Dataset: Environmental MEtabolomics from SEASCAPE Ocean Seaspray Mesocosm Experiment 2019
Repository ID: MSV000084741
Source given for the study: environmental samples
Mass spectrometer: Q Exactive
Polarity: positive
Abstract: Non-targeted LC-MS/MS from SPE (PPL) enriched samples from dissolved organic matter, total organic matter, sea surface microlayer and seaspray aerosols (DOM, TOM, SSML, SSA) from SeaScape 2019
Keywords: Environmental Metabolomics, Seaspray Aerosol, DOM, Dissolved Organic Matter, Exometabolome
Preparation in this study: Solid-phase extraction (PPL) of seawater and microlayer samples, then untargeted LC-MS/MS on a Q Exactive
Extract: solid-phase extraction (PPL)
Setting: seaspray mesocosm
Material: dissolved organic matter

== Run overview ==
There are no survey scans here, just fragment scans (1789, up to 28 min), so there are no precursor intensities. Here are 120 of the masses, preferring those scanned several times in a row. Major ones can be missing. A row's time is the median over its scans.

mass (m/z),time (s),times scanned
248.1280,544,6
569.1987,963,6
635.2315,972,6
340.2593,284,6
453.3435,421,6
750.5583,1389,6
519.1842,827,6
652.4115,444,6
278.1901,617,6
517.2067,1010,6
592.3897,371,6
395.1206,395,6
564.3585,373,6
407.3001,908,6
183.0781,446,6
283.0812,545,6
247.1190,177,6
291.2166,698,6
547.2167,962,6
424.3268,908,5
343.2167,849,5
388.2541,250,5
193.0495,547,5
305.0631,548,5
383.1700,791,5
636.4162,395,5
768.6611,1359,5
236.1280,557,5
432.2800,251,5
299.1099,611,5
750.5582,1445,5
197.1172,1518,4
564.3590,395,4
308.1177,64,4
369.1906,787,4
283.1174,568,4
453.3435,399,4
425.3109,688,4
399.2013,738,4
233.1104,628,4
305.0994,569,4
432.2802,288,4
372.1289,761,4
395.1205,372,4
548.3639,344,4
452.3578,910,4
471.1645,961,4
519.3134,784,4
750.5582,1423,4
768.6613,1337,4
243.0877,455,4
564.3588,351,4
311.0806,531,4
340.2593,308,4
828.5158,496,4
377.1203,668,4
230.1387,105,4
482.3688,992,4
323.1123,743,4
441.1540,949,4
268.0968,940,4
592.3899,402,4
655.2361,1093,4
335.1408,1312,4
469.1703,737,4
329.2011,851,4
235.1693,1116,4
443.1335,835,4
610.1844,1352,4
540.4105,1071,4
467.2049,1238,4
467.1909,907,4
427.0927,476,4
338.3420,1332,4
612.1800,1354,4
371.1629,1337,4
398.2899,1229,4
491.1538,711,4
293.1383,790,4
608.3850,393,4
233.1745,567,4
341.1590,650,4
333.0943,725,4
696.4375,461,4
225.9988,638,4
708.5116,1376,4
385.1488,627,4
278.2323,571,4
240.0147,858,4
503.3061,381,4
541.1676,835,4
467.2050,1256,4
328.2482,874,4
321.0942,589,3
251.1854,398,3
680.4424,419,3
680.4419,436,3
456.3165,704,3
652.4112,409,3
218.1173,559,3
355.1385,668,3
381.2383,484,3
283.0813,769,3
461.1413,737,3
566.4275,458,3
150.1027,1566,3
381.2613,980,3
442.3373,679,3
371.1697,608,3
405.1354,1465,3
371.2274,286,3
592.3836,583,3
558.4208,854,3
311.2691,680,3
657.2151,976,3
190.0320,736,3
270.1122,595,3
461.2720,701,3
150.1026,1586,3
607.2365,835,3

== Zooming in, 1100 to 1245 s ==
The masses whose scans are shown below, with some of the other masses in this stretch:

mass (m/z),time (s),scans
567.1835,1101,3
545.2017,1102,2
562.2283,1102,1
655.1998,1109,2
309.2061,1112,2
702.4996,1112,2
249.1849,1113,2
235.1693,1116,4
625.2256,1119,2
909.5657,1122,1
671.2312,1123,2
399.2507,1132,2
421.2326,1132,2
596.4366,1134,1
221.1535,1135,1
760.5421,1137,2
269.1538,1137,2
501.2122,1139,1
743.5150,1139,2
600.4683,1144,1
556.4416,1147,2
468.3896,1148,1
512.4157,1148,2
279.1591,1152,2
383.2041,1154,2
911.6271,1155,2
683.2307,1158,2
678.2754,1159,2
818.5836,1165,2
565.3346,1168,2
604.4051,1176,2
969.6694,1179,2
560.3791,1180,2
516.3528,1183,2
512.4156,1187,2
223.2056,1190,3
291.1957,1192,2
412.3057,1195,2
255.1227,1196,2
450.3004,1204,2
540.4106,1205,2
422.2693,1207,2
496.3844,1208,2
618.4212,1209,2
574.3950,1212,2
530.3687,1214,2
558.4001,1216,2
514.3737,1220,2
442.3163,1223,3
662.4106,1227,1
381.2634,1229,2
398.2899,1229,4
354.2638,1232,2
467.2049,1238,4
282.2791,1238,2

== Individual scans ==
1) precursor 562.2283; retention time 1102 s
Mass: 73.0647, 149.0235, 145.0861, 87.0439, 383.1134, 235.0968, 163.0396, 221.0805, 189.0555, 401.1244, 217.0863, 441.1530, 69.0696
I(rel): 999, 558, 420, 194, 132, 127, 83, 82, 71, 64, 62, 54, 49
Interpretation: Likely formula C28H32O11 ([M+NH4]+, ion C28H36NO11+).
Fragment ions:
  441.1530: C24H25O8+
  383.1134: C21H19O7+
  235.0968: C13H15O4+
  221.0805: C12H13O4+
  217.0863: C13H13O3+
  163.0396: C9H7O3+
  149.0235: C8H5O3+
  145.0861: C7H13O3+
  87.0439: C4H7O2+
  73.0647: C4H9O+
  69.0696: C5H9+

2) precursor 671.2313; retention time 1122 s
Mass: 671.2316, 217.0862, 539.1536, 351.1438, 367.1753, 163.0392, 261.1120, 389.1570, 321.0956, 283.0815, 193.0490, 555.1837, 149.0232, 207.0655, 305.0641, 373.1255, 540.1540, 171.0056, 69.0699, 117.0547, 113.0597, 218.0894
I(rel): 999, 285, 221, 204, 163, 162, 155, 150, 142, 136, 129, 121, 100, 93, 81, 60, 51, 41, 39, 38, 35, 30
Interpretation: Likely formula C32H40O14 ([M+Na]+, ion C32H40NaO14+).
Fragment ions:
  671.2316: C32H40NaO14+ precursor
  539.1536: C26H28NaO11+
  389.1570: C19H26NaO7+
  373.1255: C18H22NaO7+
  367.1753: C19H27O7+
  351.1438: C18H23O7+
  321.0956: C16H17O7+
  283.0815: C13H15O7+
  261.1120: C15H17O4+
  217.0862: C13H13O3+
  207.0655: C11H11O4+
  193.0490: C10H9O4+
  163.0392: C9H7O3+
  149.0232: C8H5O3+
  117.0547: C5H9O3+
  113.0597: C6H9O2+
  69.0699: C5H9+

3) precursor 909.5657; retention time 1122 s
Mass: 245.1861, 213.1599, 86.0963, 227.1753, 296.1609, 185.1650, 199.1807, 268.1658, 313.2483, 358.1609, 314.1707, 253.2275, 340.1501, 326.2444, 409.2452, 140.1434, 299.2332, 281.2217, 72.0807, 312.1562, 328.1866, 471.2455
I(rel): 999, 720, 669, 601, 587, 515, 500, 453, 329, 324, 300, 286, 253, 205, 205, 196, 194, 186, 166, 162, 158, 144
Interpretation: By mass alone: 140.1434 C9H18N+, 86.0963 C5H12N+, 72.0807 C4H10N+. Commonly read as 86.0963 (leucine or isoleucine immonium), though other structures fit. Formula: undetermined. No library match.

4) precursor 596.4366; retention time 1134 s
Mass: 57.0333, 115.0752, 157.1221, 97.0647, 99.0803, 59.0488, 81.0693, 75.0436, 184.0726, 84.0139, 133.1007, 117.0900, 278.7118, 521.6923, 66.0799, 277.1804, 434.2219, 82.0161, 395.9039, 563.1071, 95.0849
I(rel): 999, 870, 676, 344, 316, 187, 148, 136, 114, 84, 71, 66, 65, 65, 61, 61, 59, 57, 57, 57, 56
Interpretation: Likely formula C30H58O10 ([M+NH4]+, ion C30H62NO10+). Likely class: Organooxygen compounds.
Candidates for C30H58O10 [M+NH4]+, with the chance of each:
  C=CCOCC(C)OCC(C)OCC(C)OCC(C)OCC(C)OCC(C)OCC(C)OCC(C)OCC1CO1 (in silico): 0.18
  not listed: 0.82
Fragment ions:
  277.1804: C17H25O3+
  157.1221: C9H17O2+
  133.1007: C10H13+
  117.0900: C6H13O2+
  115.0752: C6H11O2+
  99.0803: C6H11O+
  97.0647: C6H9O+
  95.0849: C7H11+
  81.0693: C6H9+
  75.0436: C3H7O2+
  59.0488: C3H7O+
  57.0333: C3H5O+

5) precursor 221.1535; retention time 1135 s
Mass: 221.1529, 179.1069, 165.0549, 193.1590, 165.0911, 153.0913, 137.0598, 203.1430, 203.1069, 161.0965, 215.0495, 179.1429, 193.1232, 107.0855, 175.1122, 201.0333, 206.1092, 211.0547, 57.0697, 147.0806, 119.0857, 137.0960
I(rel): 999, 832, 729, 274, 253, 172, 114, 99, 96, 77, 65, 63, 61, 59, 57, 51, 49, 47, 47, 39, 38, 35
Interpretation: Likely formula C14H20O2 ([M+H]+, ion C14H21O2+).
Candidates for C14H20O2 [M+H]+, with the chance of each:
  2,6-Di-tert-butyl-1,4-benzoquinone, CC(C)(C)C1=CC(=O)C=C(C(C)(C)C)C1=O: 0.09
  3,5-Di-tert-butyl-o-benzoquinone, CC(C)(C)C1=CC(=O)C(=O)C(C(C)(C)C)=C1: 0.04
  not listed: 0.87
Fragment ions:
  221.1529: C14H21O2+ precursor
  203.1430: C14H19O+ (H2O lost)
  193.1590: C13H21O+ (CO lost)
  179.1429: C12H19O+ (C2H2O lost)
  179.1069: C11H15O2+ (C3H6 lost)
  175.1122: C12H15O+ (C2H6O lost)
  165.0911: C10H13O2+ (C4H8 lost)
  161.0965: C11H13O+ (C3H8O lost)
  153.0913: C9H13O2+ (C5H8 lost)
  147.0806: C10H11O+ (C4H10O lost)
  137.0960: C9H13O+ (C5H8O lost)
  137.0598: C8H9O2+ (C6H12 lost)
  119.0857: C9H11+
  107.0855: C8H11+
  57.0697: C4H9+

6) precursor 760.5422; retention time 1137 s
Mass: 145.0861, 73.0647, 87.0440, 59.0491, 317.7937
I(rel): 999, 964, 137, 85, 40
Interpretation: By mass alone: 145.0861 C7H13O3+, 87.0440 C4H7O2+, 73.0647 C4H9O+, 59.0491 C3H7O+. Formula: undetermined. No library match.

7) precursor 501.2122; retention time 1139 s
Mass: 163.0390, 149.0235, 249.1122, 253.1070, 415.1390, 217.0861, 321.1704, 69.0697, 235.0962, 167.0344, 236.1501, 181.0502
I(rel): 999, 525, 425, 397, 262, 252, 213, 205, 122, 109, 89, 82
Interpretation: Likely formula C27H32O9 ([M+H]+, ion C27H33O9+).
Fragment ions:
  415.1390: C22H23O8+ (C5H10O lost)
  321.1704: C18H25O5+
  253.1070: C13H17O5+
  249.1122: C14H17O4+
  235.0962: C13H15O4+
  217.0861: C13H13O3+
  181.0502: C9H9O4+
  167.0344: C8H7O4+
  163.0390: C9H7O3+
  149.0235: C8H5O3+
  69.0697: C5H9+

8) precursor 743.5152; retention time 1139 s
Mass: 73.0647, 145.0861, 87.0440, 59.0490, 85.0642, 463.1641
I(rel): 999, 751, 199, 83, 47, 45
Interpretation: By mass alone: 145.0861 C7H13O3+, 87.0440 C4H7O2+, 73.0647 C4H9O+, 59.0490 C3H7O+. Formula: undetermined. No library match.

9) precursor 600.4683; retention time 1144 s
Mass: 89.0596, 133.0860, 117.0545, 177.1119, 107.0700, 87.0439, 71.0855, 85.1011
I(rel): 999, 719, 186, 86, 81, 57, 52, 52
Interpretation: [M+NH4]+ of C30H62O10; probably Polidocanol, CCCCCCCCCCCCOCCOCCOCCOCCOCCOCCOCCOCCOCCO or a near isomer.
Fragment ions:
  177.1119: C8H17O4+
  133.0860: C6H13O3+
  117.0545: C5H9O3+
  107.0700: C4H11O3+
  89.0596: C4H9O2+
  87.0439: C4H7O2+
  85.1011: C6H13+
  71.0855: C5H11+

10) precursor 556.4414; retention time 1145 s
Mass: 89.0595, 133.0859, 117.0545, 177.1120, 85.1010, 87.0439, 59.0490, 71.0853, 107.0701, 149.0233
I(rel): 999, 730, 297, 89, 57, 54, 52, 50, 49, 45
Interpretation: Tentatively Octaethylene glycol monododecyl ether, CCCCCCCCCCCCOCCOCCOCCOCCOCCOCCOCCOCCO or a related isomer (C28H58O9, [M+NH4]+).
Fragment ions:
  177.1120: C8H17O4+
  149.0233: C8H5O3+
  133.0859: C6H13O3+
  117.0545: C5H9O3+
  107.0701: C4H11O3+
  89.0595: C4H9O2+
  87.0439: C4H7O2+
  85.1010: C6H13+
  71.0853: C5H11+
  59.0490: C3H7O+

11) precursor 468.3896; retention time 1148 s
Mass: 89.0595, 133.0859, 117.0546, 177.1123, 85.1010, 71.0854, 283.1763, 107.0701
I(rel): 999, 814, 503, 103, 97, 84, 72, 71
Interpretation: Likely formula C24H50O7 ([M+NH4]+, ion C24H54NO7+).
Candidates for C24H50O7 [M+NH4]+, with the chance of each:
  Hexaethylene glycol monododecyl ether, CCCCCCCCCCCCOCCOCCOCCOCCOCCOCCO: 0.38
  CCCCCCCCCCC(C)OCCOCCOCCOCCOCCOCCO (in silico): 0.05
  not listed: 0.57
Fragment ions:
  117.0546: C5H9O3+
  107.0701: C4H11O3+
  85.1010: C6H13+
  71.0854: C5H11+

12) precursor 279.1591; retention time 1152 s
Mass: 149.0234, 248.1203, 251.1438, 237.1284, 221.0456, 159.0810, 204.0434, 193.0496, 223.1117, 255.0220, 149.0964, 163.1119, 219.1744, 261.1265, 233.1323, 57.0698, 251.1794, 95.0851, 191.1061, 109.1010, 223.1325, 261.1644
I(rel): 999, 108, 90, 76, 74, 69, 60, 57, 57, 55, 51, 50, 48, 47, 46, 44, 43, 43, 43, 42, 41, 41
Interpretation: Likely formula C16H22O4 ([M+H]+, ion C16H23O4+). Likely class: Benzene and substituted derivatives.
Candidates for C16H22O4 [M+H]+, with the chance of each:
  Dibutyl phthalate, CCCCOC(=O)c1ccccc1C(=O)OCCCC: 0.10
  Diisobutyl phthalate, CC(C)COC(=O)c1ccccc1C(=O)OCC(C)C: 0.07
  Octyl hydrogen phthalate, CCCCCCCCOC(=O)c1ccccc1C(=O)O: 0.04
  not listed: 0.79
Fragment ions:
  223.1325: C13H19O3+ (C3H4O lost)
  193.0496: C10H9O4+ (C6H14 lost)
  191.1061: C12H15O2+ (C4H8O2 lost)
  163.1119: C11H15O+
  159.0810: C11H11O+
  149.0964: C10H13O+
  149.0234: C8H5O3+
  109.1010: C8H13+
  95.0851: C7H11+
  57.0698: C4H9+

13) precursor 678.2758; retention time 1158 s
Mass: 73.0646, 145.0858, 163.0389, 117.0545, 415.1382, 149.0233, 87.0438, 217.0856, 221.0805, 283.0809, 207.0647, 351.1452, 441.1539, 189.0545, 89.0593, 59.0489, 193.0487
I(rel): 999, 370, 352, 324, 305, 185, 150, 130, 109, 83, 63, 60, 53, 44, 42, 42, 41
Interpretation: Likely formula C33H40O14 ([M+NH4]+, ion C33H44NO14+).
Fragment ions:
  441.1539: C24H25O8+
  415.1382: C22H23O8+
  283.0809: C13H15O7+
  221.0805: C12H13O4+
  217.0856: C13H13O3+
  207.0647: C11H11O4+
  193.0487: C10H9O4+
  189.0545: C11H9O3+
  163.0389: C9H7O3+
  149.0233: C8H5O3+
  145.0858: C7H13O3+
  117.0545: C5H9O3+
  89.0593: C4H9O2+
  87.0438: C4H7O2+
  73.0646: C4H9O+
  59.0489: C3H7O+

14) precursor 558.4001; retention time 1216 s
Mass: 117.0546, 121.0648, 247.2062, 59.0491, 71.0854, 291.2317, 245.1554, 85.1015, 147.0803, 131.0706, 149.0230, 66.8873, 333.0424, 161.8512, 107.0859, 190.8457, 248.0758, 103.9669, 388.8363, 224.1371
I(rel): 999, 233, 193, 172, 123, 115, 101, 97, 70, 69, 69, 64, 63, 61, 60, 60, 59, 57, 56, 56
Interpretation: Formula candidates: C30H56NO8+ 0.74. Assuming C30H56NO8+: fragments: 291.2317 C19H31O2+, 248.0758 C9H14NO7+, 247.2062 C17H27O+, 149.0230 C8H5O3+, 147.0803 C10H11O+, 131.0706 C6H11O3+, 121.0648 C8H9O+, 117.0546 C5H9O3+, 107.0859 C8H11+, 85.1015 C6H13+, 71.0854 C5H11+, 59.0491 C3H7O+. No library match.

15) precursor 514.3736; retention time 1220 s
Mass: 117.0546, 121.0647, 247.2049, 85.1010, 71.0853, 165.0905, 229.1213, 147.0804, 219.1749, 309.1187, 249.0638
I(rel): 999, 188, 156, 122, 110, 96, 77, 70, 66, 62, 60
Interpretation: Likely formula C28H48O7 ([M+NH4]+, ion C28H52NO7+).
Candidates for C28H48O7 [M+NH4]+, with the chance of each:
  CCCCCCCCCc1ccc(OCCOCCOCCOCCOCCC(=O)OCC)cc1: 0.37
  not listed: 0.63
Fragment ions:
  247.2049: C17H27O+
  229.1213: C15H17O2+
  219.1749: C15H23O+
  165.0905: C10H13O2+
  147.0804: C10H11O+
  121.0647: C8H9O+
  117.0546: C5H9O3+
  85.1010: C6H13+
  71.0853: C5H11+

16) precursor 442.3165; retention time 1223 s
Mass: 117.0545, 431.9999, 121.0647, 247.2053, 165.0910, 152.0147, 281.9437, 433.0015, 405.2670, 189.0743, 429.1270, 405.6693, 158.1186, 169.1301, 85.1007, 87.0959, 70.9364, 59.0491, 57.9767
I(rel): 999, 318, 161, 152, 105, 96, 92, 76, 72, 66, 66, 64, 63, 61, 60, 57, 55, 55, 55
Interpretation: Tentative composition C24H44NO6+.
Fragment ions:
  247.2053: C17H27O+
  165.0910: C10H13O2+
  121.0647: C8H9O+
  117.0545: C5H9O3+
  85.1007: C6H13+
  59.0491: C3H7O+

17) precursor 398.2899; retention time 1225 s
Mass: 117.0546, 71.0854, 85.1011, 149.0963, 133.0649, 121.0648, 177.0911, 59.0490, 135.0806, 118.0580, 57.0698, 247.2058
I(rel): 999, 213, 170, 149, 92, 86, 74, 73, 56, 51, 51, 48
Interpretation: Tentatively methyl 2-[2-[2-(4-nonylphenoxy)ethoxy]ethoxy]acetate, CCCCCCCCCc1ccc(OCCOCCOCC(=O)OC)cc1 or a related isomer (C22H36O5, [M+NH4]+).
Fragment ions:
  247.2058: C17H27O+
  177.0911: C11H13O2+
  149.0963: C10H13O+
  135.0806: C9H11O+
  133.0649: C9H9O+
  121.0648: C8H9O+
  117.0546: C5H9O3+
  85.1011: C6H13+
  71.0854: C5H11+
  59.0490: C3H7O+
  57.0698: C4H9+

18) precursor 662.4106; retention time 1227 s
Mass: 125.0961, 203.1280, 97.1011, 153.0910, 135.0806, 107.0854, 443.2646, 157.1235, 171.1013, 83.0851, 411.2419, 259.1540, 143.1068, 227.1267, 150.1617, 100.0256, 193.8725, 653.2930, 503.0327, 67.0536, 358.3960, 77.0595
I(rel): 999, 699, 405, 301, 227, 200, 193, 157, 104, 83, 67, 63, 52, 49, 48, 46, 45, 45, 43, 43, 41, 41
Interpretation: Likely formula C33H56O12 ([M+NH4]+, ion C33H60NO12+).
Candidates for C33H56O12 [M+NH4]+, with the chance of each:
  COC(=O)CCCCCCCC(=O)OCC(COC(=O)CCCCCCCC(=O)OC)OC(=O)CCCCCCCC(=O)OC (in silico): 0.17
  not listed: 0.83
Fragment ions:
  443.2646: C23H39O8+
  259.1540: C13H23O5+
  227.1267: C12H19O4+
  203.1280: C10H19O4+
  171.1013: C9H15O3+
  153.0910: C9H13O2+
  143.1068: C8H15O2+
  135.0806: C9H11O+
  125.0961: C8H13O+
  107.0854: C8H11+
  97.1011: C7H13+
  83.0851: C6H11+
  77.0595: C3H9O2+
  67.0536: C5H7+

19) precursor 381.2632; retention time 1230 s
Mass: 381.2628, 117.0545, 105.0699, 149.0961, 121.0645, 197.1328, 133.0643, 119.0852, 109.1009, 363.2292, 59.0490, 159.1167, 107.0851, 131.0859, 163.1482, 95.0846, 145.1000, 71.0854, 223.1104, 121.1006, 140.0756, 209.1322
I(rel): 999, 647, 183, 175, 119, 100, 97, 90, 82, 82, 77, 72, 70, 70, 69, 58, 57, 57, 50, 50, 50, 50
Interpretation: Tentative composition C22H37O5+.
Candidates for C22H36O5 [M+H]+, with the chance of each:
  aphidicolin-17-monoacetate, CC(=O)OCC1(O)CCC23CC1CC2CCC1C(C)(CO)C(O)CCC13C: 0.15
  Dihydropleuromutilin, CCC1(C)CC(OC(=O)CO)C2(C)C(C)CCC3(CCC(=O)C32)C(C)C1O: 0.03
  not listed: 0.82
Fragment ions:
  381.2628: C22H37O5+ precursor
  209.1322: C16H17+
  197.1328: C15H17+
  163.1482: C12H19+
  159.1167: C12H15+
  149.0961: C10H13O+
  133.0643: C9H9O+
  131.0859: C10H11+
  121.1006: C9H13+
  121.0645: C8H9O+
  119.0852: C9H11+
  117.0545: C5H9O3+
  109.1009: C8H13+
  107.0851: C8H11+
  105.0699: C8H9+
  95.0846: C7H11+
  71.0854: C5H11+
  59.0490: C3H7O+

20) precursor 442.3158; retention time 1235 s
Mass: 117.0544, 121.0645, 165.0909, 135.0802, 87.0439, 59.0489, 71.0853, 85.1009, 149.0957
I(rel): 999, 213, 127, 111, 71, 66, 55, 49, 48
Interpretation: Tentatively CCCCCCCCCc1ccc(OCCOCCOCCOCC(=O)OC)cc1 or a related isomer (C24H40O6, [M+NH4]+).
Candidates for C24H40O6 [M+NH4]+, with the chance of each:
  CCCCCCCCCc1ccc(OCCOCCOCCOCC(=O)OC)cc1: 0.43
  CCCCCCC(C)(C)c1ccc(OCCOCCOCCOCC(=O)OC)cc1 (in silico): 0.04
  not listed: 0.53
Fragment ions:
  165.0909: C10H13O2+
  149.0957: C10H13O+
  135.0802: C9H11O+
  121.0645: C8H9O+
  117.0544: C5H9O3+
  87.0439: C4H7O2+
  85.1009: C6H13+
  71.0853: C5H11+
  59.0489: C3H7O+

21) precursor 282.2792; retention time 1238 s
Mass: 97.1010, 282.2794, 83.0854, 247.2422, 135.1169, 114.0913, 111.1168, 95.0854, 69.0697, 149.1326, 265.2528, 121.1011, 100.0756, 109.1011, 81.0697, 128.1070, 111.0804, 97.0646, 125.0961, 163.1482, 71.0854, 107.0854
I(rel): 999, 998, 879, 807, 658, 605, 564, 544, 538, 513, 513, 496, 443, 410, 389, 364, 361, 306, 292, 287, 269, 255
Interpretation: A weak lead: FA 18:1 amide, C18H35NO, [M+H]+.
Fragment ions:
  282.2794: C18H36NO+ precursor
  265.2528: C18H33O+ (NH3 lost)
  247.2422: C18H31+ (H2O + NH3 lost)
  149.1326: C11H17+
  135.1169: C10H15+
  128.1070: C7H14NO+
  125.0961: C8H13O+
  121.1011: C9H13+
  114.0913: C6H12NO+
  111.1168: C8H15+
  111.0804: C7H11O+
  109.1011: C8H13+
  107.0854: C8H11+
  100.0756: C5H10NO+
  97.1010: C7H13+
  97.0646: C6H9O+
  95.0854: C7H11+
  83.0854: C6H11+
  81.0697: C6H9+
  71.0854: C5H11+
  69.0697: C5H9+

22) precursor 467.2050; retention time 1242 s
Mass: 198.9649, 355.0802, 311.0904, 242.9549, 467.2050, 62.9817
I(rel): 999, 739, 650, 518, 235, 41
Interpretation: Formula candidates: C19H35N2O9S+ 0.18. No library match.

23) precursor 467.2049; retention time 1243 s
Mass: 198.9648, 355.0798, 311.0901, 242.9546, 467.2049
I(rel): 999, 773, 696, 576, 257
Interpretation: Formula candidates: C19H35N2O9S+ 0.27. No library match.

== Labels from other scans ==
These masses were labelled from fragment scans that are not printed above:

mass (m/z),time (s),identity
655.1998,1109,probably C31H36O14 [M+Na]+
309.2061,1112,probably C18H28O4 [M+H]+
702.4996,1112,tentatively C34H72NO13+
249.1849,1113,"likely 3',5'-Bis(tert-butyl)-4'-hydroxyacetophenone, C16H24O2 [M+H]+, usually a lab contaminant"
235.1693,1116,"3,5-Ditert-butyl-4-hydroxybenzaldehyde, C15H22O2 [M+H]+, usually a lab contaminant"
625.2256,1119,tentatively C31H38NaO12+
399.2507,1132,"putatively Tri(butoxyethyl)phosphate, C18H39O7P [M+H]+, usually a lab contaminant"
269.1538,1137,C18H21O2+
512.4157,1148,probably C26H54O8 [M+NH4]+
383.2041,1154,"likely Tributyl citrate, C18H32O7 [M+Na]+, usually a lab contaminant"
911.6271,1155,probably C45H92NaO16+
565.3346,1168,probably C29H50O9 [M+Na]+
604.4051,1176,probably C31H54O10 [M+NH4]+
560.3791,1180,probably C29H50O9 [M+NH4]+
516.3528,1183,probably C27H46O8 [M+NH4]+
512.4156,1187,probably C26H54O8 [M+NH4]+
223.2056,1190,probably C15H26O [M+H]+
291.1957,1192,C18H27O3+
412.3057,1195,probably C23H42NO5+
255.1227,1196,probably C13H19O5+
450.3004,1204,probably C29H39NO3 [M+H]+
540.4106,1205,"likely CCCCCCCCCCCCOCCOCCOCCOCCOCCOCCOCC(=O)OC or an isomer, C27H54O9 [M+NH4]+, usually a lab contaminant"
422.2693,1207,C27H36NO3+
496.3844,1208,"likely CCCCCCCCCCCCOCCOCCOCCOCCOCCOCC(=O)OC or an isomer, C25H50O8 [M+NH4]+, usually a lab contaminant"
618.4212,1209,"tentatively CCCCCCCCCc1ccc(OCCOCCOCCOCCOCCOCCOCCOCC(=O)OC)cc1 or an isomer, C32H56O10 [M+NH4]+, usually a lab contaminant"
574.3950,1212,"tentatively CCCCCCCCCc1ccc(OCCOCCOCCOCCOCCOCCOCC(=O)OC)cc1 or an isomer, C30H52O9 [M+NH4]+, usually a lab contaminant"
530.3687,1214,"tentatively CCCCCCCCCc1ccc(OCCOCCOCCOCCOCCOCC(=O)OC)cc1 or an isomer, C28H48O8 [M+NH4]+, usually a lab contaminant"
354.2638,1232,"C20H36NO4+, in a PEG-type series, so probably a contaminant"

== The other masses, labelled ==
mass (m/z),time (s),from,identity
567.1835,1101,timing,probably [M+Na]+ of the molecule that gives 562.2283 (C28H32O11)
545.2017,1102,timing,probably [M+H]+ of the molecule that gives 562.2283 (C28H32O11)
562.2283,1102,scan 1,probably C28H32O11 [M+NH4]+
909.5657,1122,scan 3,unassigned
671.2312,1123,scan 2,probably C32H40O14 [M+Na]+
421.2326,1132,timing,"probably [M+Na]+ of the molecule that gives 399.2507 (putatively Tri(butoxyethyl)phosphate), usually a lab contaminant"
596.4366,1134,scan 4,probably C30H58O10 [M+NH4]+
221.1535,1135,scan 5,probably C14H20O2 [M+H]+
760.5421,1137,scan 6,unassigned
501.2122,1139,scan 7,probably C27H32O9 [M+H]+
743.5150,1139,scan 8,unassigned
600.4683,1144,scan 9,"likely Polidocanol or an isomer, C30H62O10 [M+NH4]+, usually a lab contaminant"
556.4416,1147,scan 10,"tentatively Octaethylene glycol monododecyl ether or an isomer, C28H58O9 [M+NH4]+, usually a lab contaminant"
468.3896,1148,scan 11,probably C24H50O7 [M+NH4]+
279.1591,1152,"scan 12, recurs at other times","probably C16H22O4 [M+H]+ (perhaps background, or a peak's tail)"
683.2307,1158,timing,probably [M+Na]+ of the molecule that gives 678.2754 (C33H40O14)
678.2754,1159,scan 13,probably C33H40O14 [M+NH4]+
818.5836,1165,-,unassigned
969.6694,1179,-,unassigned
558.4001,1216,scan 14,unassigned
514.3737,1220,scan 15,probably C28H48O7 [M+NH4]+
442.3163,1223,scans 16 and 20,"tentatively CCCCCCCCCc1ccc(OCCOCCOCCOCC(=O)OC)cc1 or an isomer, C24H40O6 [M+NH4]+, usually a lab contaminant"
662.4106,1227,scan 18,probably C33H56O12 [M+NH4]+
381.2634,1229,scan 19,tentatively C22H37O5+
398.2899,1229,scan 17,"tentatively methyl 2-[2-[2-(4-nonylphenoxy)ethoxy]ethoxy]acetate or an isomer, C22H36O5 [M+NH4]+, usually a lab contaminant"
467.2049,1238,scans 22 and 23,unassigned
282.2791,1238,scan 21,"tentatively FA 18:1 amide, C18H35NO [M+H]+, usually a lab contaminant"

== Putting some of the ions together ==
- At 1102 s, 3 masses probably come from one molecule, C28H32O11: 562.2283 [M+NH4]+, 545.2017 [M+H]+ and 567.1835 [M+Na]+.
- At 1132 s, 2 masses probably come from one molecule, putatively Tri(butoxyethyl)phosphate (C18H39O7P), usually a lab contaminant: 399.2507 [M+H]+ and 421.2326 [M+Na]+.
- At 1159 s, 2 masses probably come from one molecule, C33H40O14: 678.2754 [M+NH4]+ and 683.2307 [M+Na]+.